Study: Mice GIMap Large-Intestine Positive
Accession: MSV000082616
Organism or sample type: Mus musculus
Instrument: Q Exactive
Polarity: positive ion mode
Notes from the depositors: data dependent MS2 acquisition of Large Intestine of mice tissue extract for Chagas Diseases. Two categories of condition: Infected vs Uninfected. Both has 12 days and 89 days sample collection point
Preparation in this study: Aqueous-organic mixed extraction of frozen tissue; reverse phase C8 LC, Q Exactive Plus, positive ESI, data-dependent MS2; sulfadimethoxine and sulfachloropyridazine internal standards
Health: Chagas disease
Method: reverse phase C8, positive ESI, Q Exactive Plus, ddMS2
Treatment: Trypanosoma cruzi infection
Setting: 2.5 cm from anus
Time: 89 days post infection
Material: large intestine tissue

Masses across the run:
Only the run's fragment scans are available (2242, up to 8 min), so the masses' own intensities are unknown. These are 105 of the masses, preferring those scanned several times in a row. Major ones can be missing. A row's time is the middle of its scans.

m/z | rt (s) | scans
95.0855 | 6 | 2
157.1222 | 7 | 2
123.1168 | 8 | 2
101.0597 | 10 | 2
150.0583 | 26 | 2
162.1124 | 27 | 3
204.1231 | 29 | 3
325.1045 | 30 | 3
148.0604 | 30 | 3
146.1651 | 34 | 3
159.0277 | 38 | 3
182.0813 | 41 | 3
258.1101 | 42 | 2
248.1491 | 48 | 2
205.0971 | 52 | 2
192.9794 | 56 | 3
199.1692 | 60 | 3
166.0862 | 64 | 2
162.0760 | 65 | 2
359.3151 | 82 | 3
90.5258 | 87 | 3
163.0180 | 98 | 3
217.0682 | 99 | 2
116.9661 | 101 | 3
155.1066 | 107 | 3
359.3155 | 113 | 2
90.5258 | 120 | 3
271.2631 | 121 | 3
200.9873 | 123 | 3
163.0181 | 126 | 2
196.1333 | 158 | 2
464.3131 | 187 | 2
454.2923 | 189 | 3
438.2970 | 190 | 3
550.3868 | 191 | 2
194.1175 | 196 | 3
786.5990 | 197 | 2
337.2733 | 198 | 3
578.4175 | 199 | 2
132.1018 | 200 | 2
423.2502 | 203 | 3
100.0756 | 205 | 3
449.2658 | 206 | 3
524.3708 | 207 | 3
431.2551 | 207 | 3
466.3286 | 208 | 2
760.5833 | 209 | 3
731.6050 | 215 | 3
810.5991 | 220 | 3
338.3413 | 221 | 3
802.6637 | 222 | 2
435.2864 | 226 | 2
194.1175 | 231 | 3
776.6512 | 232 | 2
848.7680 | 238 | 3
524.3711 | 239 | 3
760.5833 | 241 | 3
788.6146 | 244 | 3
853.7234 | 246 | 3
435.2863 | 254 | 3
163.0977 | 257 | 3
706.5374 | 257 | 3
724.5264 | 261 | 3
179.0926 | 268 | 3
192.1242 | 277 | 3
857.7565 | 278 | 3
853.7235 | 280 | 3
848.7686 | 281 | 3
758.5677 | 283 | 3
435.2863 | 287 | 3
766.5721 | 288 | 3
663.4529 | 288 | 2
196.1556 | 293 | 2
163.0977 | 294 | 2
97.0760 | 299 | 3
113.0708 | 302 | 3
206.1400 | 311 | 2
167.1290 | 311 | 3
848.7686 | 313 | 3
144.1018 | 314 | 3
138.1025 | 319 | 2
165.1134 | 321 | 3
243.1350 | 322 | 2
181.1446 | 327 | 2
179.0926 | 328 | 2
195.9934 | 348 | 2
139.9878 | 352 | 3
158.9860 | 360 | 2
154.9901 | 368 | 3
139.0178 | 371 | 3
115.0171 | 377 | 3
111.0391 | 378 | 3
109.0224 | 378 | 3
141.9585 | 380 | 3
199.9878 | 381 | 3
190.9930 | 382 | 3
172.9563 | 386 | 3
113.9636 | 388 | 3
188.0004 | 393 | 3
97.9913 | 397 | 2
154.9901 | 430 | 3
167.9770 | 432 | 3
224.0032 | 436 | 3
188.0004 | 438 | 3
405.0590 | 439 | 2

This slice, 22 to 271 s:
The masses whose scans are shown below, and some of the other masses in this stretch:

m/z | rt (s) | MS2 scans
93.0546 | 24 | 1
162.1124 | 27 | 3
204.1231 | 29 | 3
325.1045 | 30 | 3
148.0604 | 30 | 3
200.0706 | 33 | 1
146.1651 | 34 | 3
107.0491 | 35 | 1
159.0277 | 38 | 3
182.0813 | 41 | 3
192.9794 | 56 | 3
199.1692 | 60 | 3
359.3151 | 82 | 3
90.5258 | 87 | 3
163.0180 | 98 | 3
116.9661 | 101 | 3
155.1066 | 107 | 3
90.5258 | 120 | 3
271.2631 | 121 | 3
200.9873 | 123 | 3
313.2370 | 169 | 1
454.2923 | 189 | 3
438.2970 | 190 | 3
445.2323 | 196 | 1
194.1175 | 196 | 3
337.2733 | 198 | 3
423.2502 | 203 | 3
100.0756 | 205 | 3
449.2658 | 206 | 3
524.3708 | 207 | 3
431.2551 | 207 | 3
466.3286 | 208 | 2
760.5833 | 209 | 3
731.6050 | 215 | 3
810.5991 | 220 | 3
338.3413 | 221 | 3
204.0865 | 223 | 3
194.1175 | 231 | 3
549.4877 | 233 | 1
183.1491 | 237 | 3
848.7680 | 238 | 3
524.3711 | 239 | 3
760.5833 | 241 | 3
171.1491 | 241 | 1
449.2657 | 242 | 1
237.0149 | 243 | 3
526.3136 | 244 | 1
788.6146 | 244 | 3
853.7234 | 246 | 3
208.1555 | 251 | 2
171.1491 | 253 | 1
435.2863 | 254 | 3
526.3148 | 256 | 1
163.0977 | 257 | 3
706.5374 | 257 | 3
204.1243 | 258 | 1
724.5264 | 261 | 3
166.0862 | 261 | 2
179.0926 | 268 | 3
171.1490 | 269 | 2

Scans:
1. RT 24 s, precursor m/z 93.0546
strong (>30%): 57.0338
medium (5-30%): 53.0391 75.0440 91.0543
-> Composition C3H9O3+; not identified further.
Fragment ions:
m/z 57.0338 C3H5O+ (2 H2O lost)
m/z 75.0440 C3H7O2+ (H2O lost)

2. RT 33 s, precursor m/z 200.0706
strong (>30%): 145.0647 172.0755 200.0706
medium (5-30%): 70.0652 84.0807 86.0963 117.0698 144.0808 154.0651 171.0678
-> Composition C12H10NO2+; not identified further.
Fragment ions:
m/z 117.0698 C9H9+ (C3HNO2 lost)
m/z 144.0808 C10H10N+ (C2O2 lost)
m/z 145.0647 C10H9O+ (C2HNO lost)
m/z 154.0651 C11H8N+ (CH2O2 lost)
m/z 171.0678 C11H9NO+•
m/z 172.0755 C11H10NO+ (CO lost)
m/z 200.0706 precursor

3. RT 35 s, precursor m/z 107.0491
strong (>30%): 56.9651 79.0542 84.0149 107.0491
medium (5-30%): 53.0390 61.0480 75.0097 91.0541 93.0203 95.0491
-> Composition C7H7O+; not identified further.
Fragment ions:
m/z 53.0390 C4H5+ (C3H2O lost)
m/z 79.0542 C6H7+ (CO lost)

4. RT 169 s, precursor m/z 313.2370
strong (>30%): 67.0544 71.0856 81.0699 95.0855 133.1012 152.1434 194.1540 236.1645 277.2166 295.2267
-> Composition C18H33O4+; not identified further.
Fragment ions:
m/z 67.0544 C5H7+
m/z 71.0856 C5H11+
m/z 81.0699 C6H9+
m/z 95.0855 C7H11+
m/z 133.1012 C10H13+
m/z 277.2166 C18H29O2+ (2 H2O lost)
m/z 295.2267 C18H31O3+ (H2O lost)

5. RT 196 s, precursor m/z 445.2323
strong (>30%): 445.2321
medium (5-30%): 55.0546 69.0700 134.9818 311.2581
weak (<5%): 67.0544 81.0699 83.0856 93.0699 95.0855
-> C20H39NaO7P+; most likely C20H39O7P as [M+Na]+. No structure assigned.
Ranked candidates for C20H39O7P [M+Na]+:
CCCCCCC=CCCCCCCCC(=O)OCC(O)COP(=O)(O)OC (in silico), p=0.17
not listed, p=0.83
Fragment ions:
m/z 55.0546 C4H7+
m/z 67.0544 C5H7+
m/z 69.0700 C5H9+
m/z 81.0699 C6H9+
m/z 83.0856 C6H11+
m/z 93.0699 C7H9+
m/z 95.0855 C7H11+
m/z 134.9818 CH5NaO4P+
m/z 311.2581 C19H35O3+
m/z 445.2321 precursor

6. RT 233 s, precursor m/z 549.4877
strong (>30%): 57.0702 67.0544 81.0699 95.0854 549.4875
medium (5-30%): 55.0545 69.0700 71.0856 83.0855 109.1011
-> C35H65O4+; most likely C35H66O5 as [M+H-H2O]+. No structure assigned. Likely class: Glycerolipids.
Fragment ions:
m/z 55.0545 C4H7+
m/z 57.0702 C4H9+
m/z 67.0544 C5H7+
m/z 69.0700 C5H9+
m/z 71.0856 C5H11+
m/z 81.0699 C6H9+
m/z 83.0855 C6H11+
m/z 95.0854 C7H11+
m/z 109.1011 C8H13+
m/z 549.4875 precursor

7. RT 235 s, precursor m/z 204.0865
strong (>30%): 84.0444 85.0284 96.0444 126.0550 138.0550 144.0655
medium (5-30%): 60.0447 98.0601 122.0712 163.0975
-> Tentatively N-acetylglucosamine, CC(=O)NC1C(O)OC(CO)C(O)C1O (C8H15NO6, [M+H-H2O]+). Likely class: Organooxygen compounds.
Ranked candidates:
N-acetylglucosamine, CC(=O)NC1C(O)OC(CO)C(O)C1O as [M+H-H2O]+, p=0.57
N-Acetyl-glucopyranosylamine, CC(=O)NC1OC(CO)C(O)C(O)C1O as [M+H-H2O]+, p=0.09
CC1=NC2C(O1)OC(CO)C(O)C2O as [M+H]+, p=0.03
not listed, p=0.31
Fragment ions:
m/z 60.0447 C2H6NO+
m/z 84.0444 C4H6NO+
m/z 85.0284 C4H5O2+
m/z 96.0444 C5H6NO+
m/z 98.0601 C5H8NO+
m/z 126.0550 C6H8NO2+ (C2H6O3 lost)
m/z 138.0550 C7H8NO2+
m/z 144.0655 C6H10NO3+ (C2H4O2 lost)

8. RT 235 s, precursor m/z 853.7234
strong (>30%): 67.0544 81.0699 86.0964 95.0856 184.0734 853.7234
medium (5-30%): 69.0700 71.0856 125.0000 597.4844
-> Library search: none. Formula: undetermined. Fragments with one fitting formula: 95.0856 C7H11+, 86.0964 C5H12N+, 81.0699 C6H9+, 71.0856 C5H11+, 69.0700 C5H9+, 67.0544 C5H7+.

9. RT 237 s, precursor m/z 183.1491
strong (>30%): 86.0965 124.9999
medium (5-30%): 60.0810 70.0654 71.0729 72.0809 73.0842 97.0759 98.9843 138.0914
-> Best ion formula, uncertain: C10H19N2O+.
Fragment ions:
m/z 60.0810 C3H10N+
m/z 70.0654 C4H8N+
m/z 72.0809 C4H10N+
m/z 86.0965 C5H12N+ (C5H7NO lost)
m/z 97.0759 C5H9N2+ (C5H10O lost)
m/z 138.0914 C8H12NO+ (C2H7N lost)

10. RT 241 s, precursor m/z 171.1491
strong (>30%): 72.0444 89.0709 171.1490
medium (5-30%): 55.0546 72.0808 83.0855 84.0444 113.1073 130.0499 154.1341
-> C9H19N2O+; most likely C9H18N2O as [M+H]+. No structure assigned.
Ranked candidates for C9H18N2O [M+H]+:
3-Cyclohexyl-1,1-dimethylurea, CN(C)C(=O)NC1CCCCC1, p=0.33
not listed, p=0.67
Fragment ions:
m/z 55.0546 C4H7+
m/z 72.0444 C3H6NO+ (C6H13N lost)
m/z 72.0808 C4H10N+ (C5H9NO lost)
m/z 83.0855 C6H11+ (C3H8N2O lost)
m/z 84.0444 C4H6NO+ (C5H13N lost)
m/z 89.0709 C3H9N2O+ (C6H10 lost)
m/z 113.1073 C6H13N2+ (C3H6O lost)
m/z 171.1490 precursor

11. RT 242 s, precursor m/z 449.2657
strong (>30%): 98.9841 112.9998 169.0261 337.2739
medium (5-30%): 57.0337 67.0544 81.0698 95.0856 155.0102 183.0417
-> C22H42O7P+; most likely C22H41O7P as [M+H]+. No structure assigned.
Ranked candidates for C22H41O7P [M+H]+:
CCCCCC=CCC=CCCCCCCCC(=O)OCC(O)COP(=O)(O)OC, p=0.44
CCCCCC=CCC=CCCCCCCCC(=O)OC(CO)COP(=O)(O)OC (in silico), p=0.05
not listed, p=0.51
Fragment ions:
m/z 57.0337 C3H5O+
m/z 67.0544 C5H7+
m/z 81.0698 C6H9+
m/z 95.0856 C7H11+
m/z 98.9841 H4O4P+
m/z 112.9998 CH6O4P+
m/z 155.0102 C3H8O5P+
m/z 169.0261 C4H10O5P+
m/z 183.0417 C5H12O5P+
m/z 337.2739 C21H37O3+

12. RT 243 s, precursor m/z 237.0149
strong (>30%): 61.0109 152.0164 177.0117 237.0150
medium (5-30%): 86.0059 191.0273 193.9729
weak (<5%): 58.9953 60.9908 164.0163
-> Tentatively 2-(4,5-dihydro-1,3-thiazol-2-yl)-1,3-benzothiazol-6-ol, Oc1ccc2nc(C3=NCCS3)sc2c1 (C10H8N2OS2, [M+H]+). Likely class: Benzothiazoles.
Ranked candidates for C10H8N2OS2 [M+H]+:
2-(4,5-dihydro-1,3-thiazol-2-yl)-1,3-benzothiazol-6-ol, Oc1ccc2nc(C3=NCCS3)sc2c1, p=0.55
2-(4,5-dihydro-1,3-thiazol-2-yl)-1,3-benzothiazol-4-ol, Oc1cccc2sc(C3=NCCS3)nc12, p=0.07
not listed, p=0.38
Fragment ions:
m/z 61.0109 C2H5S+
m/z 86.0059 C3H4NS+
m/z 152.0164 C7H6NOS+ (C3H3NS lost)
m/z 164.0163 C8H6NOS+ (C2H3NS lost)
m/z 177.0117 C8H5N2OS+ (C2H4S lost)
m/z 191.0273 C9H7N2OS+ (CH2S lost)
m/z 237.0150 precursor

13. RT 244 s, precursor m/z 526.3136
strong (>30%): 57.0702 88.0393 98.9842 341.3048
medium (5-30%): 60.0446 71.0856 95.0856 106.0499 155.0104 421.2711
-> A weak lead: LPS 18:0, C24H48NO9P, [M+H]+.
Fragment ions:
m/z 57.0702 C4H9+
m/z 60.0446 C2H6NO+
m/z 71.0856 C5H11+
m/z 88.0393 C3H6NO2+
m/z 95.0856 C7H11+
m/z 98.9842 H4O4P+
m/z 106.0499 C3H8NO3+
m/z 155.0104 C3H8O5P+
m/z 341.3048 C21H41O3+
m/z 421.2711 C21H42O6P+

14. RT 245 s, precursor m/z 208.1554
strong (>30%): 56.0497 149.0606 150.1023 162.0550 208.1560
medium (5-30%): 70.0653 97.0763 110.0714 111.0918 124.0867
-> Best ion formula, uncertain: C10H18N5+.
Fragment ions:
m/z 56.0497 C3H6N+
m/z 70.0653 C4H8N+
m/z 97.0763 C5H9N2+
m/z 110.0714 C5H8N3+ (C5H10N2 lost)
m/z 111.0918 C6H11N2+ (C4H7N3 lost)
m/z 124.0867 C6H10N3+ (C4H8N2 lost)
m/z 150.1023 C8H12N3+ (C2H6N2 lost)
m/z 208.1560 precursor

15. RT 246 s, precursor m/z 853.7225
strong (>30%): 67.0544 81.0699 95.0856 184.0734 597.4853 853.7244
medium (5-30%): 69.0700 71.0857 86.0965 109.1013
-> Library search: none. Formula: undetermined. Fragments with one fitting formula: 109.1013 C8H13+, 95.0856 C7H11+, 86.0965 C5H12N+, 81.0699 C6H9+, 71.0857 C5H11+, 69.0700 C5H9+, 67.0544 C5H7+.

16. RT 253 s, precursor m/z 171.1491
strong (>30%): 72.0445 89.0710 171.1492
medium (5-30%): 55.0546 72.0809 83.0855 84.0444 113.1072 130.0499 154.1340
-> C9H19N2O+; most likely C9H18N2O as [M+H]+. No structure assigned.
Ranked candidates for C9H18N2O [M+H]+:
3-Cyclohexyl-1,1-dimethylurea, CN(C)C(=O)NC1CCCCC1, p=0.27
not listed, p=0.73
Fragment ions:
m/z 55.0546 C4H7+
m/z 72.0445 C3H6NO+ (C6H13N lost)
m/z 72.0809 C4H10N+ (C5H9NO lost)
m/z 83.0855 C6H11+ (C3H8N2O lost)
m/z 84.0444 C4H6NO+ (C5H13N lost)
m/z 89.0710 C3H9N2O+ (C6H10 lost)
m/z 113.1072 C6H13N2+ (C3H6O lost)
m/z 171.1492 precursor

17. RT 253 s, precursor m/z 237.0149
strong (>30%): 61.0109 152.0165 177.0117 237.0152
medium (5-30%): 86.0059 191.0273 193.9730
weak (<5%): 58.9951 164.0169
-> Tentatively 2-(4,5-dihydro-1,3-thiazol-2-yl)-1,3-benzothiazol-6-ol, Oc1ccc2nc(C3=NCCS3)sc2c1 (C10H8N2OS2, [M+H]+).
Ranked candidates for C10H8N2OS2 [M+H]+:
2-(4,5-dihydro-1,3-thiazol-2-yl)-1,3-benzothiazol-6-ol, Oc1ccc2nc(C3=NCCS3)sc2c1, p=0.51
2-(4,5-dihydro-1,3-thiazol-2-yl)-1,2-benzothiazol-3-one, O=c1c2ccccc2sn1C1=NCCS1, p=0.04
2-(4,5-dihydro-1,3-thiazol-2-yl)-1,3-benzothiazol-4-ol, Oc1cccc2sc(C3=NCCS3)nc12, p=0.04
not listed, p=0.41
Fragment ions:
m/z 58.9951 C2H3S+
m/z 61.0109 C2H5S+
m/z 86.0059 C3H4NS+
m/z 152.0165 C7H6NOS+ (C3H3NS lost)
m/z 164.0169 C8H6NOS+ (C2H3NS lost)
m/z 177.0117 C8H5N2OS+ (C2H4S lost)
m/z 191.0273 C9H7N2OS+ (CH2S lost)
m/z 237.0152 precursor

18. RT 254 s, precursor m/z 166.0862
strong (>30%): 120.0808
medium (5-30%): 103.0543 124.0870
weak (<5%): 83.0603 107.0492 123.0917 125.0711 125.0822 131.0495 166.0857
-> [M+H]+ of C9H11NO2, probably Phenylalanine, NC(Cc1ccccc1)C(=O)O. Likely class: Carboxylic acids and derivatives.
Ranked candidates for C9H11NO2 [M+H]+:
Phenylalanine, NC(Cc1ccccc1)C(=O)O, p=0.90
not listed, p=0.10
Fragment ions:
m/z 103.0543 C8H7+ (CH5NO2 lost)
m/z 120.0808 C8H10N+ phenylalanine immonium
m/z 166.0857 precursor

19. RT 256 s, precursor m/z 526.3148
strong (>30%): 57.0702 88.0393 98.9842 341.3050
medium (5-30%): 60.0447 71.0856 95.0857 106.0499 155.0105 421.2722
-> A weak lead: LPS 18:0, C24H48NO9P, [M+H]+.
Fragment ions:
m/z 57.0702 C4H9+
m/z 60.0447 C2H6NO+
m/z 71.0856 C5H11+
m/z 88.0393 C3H6NO2+
m/z 95.0857 C7H11+
m/z 98.9842 H4O4P+
m/z 106.0499 C3H8NO3+
m/z 155.0105 C3H8O5P+
m/z 341.3050 C21H41O3+
m/z 421.2722 C21H42O6P+

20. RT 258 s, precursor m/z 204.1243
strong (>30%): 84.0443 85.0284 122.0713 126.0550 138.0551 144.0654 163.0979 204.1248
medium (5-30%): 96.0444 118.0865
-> Best ion formula, uncertain: C10H14N5+. This scan alone may not settle the call.

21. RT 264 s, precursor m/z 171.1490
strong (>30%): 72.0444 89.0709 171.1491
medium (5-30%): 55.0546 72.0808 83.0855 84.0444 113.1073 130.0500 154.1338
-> C9H19N2O+; most likely C9H18N2O as [M+H]+. No structure assigned.
Ranked candidates for C9H18N2O [M+H]+:
3-Cyclohexyl-1,1-dimethylurea, CN(C)C(=O)NC1CCCCC1, p=0.27
not listed, p=0.73
Fragment ions:
m/z 55.0546 C4H7+
m/z 72.0444 C3H6NO+ (C6H13N lost)
m/z 72.0808 C4H10N+ (C5H9NO lost)
m/z 83.0855 C6H11+ (C3H8N2O lost)
m/z 84.0444 C4H6NO+ (C5H13N lost)
m/z 89.0709 C3H9N2O+ (C6H10 lost)
m/z 113.1073 C6H13N2+ (C3H6O lost)
m/z 171.1491 precursor

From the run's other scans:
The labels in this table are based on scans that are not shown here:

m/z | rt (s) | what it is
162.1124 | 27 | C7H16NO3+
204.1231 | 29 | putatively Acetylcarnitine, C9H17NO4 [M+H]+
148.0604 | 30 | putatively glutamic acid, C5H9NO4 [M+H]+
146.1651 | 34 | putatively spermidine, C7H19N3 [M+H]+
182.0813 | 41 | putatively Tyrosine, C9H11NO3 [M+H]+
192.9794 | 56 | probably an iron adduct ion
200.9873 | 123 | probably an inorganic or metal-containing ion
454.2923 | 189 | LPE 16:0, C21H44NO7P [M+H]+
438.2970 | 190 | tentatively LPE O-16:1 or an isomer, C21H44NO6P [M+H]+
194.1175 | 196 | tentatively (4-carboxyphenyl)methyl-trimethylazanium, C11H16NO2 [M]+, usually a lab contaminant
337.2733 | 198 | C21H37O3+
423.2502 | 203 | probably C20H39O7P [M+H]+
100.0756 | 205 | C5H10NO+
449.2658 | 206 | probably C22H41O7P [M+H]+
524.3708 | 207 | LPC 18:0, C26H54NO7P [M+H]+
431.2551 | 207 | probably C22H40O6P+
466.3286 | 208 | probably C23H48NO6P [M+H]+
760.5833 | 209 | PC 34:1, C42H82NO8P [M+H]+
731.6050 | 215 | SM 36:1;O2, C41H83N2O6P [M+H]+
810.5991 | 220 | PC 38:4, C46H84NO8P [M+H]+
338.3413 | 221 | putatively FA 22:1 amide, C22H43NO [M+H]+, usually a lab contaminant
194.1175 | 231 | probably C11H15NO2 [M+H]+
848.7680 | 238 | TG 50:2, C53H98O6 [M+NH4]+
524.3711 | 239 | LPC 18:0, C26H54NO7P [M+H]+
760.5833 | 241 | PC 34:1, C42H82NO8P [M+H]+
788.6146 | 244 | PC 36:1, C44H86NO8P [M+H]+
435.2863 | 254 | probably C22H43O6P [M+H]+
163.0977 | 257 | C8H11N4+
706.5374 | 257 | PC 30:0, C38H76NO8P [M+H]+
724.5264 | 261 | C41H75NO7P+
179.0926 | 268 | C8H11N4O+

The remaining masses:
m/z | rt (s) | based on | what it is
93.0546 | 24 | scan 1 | C3H9O3+
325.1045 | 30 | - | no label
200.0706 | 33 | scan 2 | C12H10NO2+
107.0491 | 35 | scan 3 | C7H7O+
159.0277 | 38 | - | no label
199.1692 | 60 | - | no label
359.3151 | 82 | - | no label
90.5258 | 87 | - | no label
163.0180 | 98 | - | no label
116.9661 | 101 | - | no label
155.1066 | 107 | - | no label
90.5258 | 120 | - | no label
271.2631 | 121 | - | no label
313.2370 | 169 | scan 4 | C18H33O4+
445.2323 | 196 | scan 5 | probably C20H39O7P [M+Na]+
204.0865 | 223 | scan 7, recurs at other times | tentatively N-acetylglucosamine, C8H15NO6 [M+H-H2O]+ (perhaps background, or a peak's tail)
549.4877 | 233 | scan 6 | probably C35H66O5 [M+H-H2O]+
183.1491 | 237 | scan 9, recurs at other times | tentatively C10H19N2O+ (perhaps background, or a peak's tail)
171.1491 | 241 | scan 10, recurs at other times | probably C9H18N2O [M+H]+ (perhaps background, or a peak's tail)
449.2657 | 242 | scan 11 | probably C22H41O7P [M+H]+
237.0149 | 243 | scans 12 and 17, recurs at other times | tentatively 2-(4,5-dihydro-1,3-thiazol-2-yl)-1,3-benzothiazol-6-ol, C10H8N2OS2 [M+H]+ (perhaps background, or a peak's tail)
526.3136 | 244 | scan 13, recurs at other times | tentatively LPS 18:0, C24H48NO9P [M+H]+ (perhaps background, or a peak's tail)
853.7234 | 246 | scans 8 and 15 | no label
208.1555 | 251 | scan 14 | tentatively C10H18N5+
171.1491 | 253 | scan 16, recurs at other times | probably C9H18N2O [M+H]+ (perhaps background, or a peak's tail)
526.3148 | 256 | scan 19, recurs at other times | tentatively LPS 18:0, C24H48NO9P [M+H]+ (perhaps background, or a peak's tail)
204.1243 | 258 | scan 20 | tentatively C10H14N5+
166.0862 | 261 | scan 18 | likely Phenylalanine, C9H11NO2 [M+H]+
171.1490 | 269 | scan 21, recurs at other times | probably C9H18N2O [M+H]+ (perhaps background, or a peak's tail)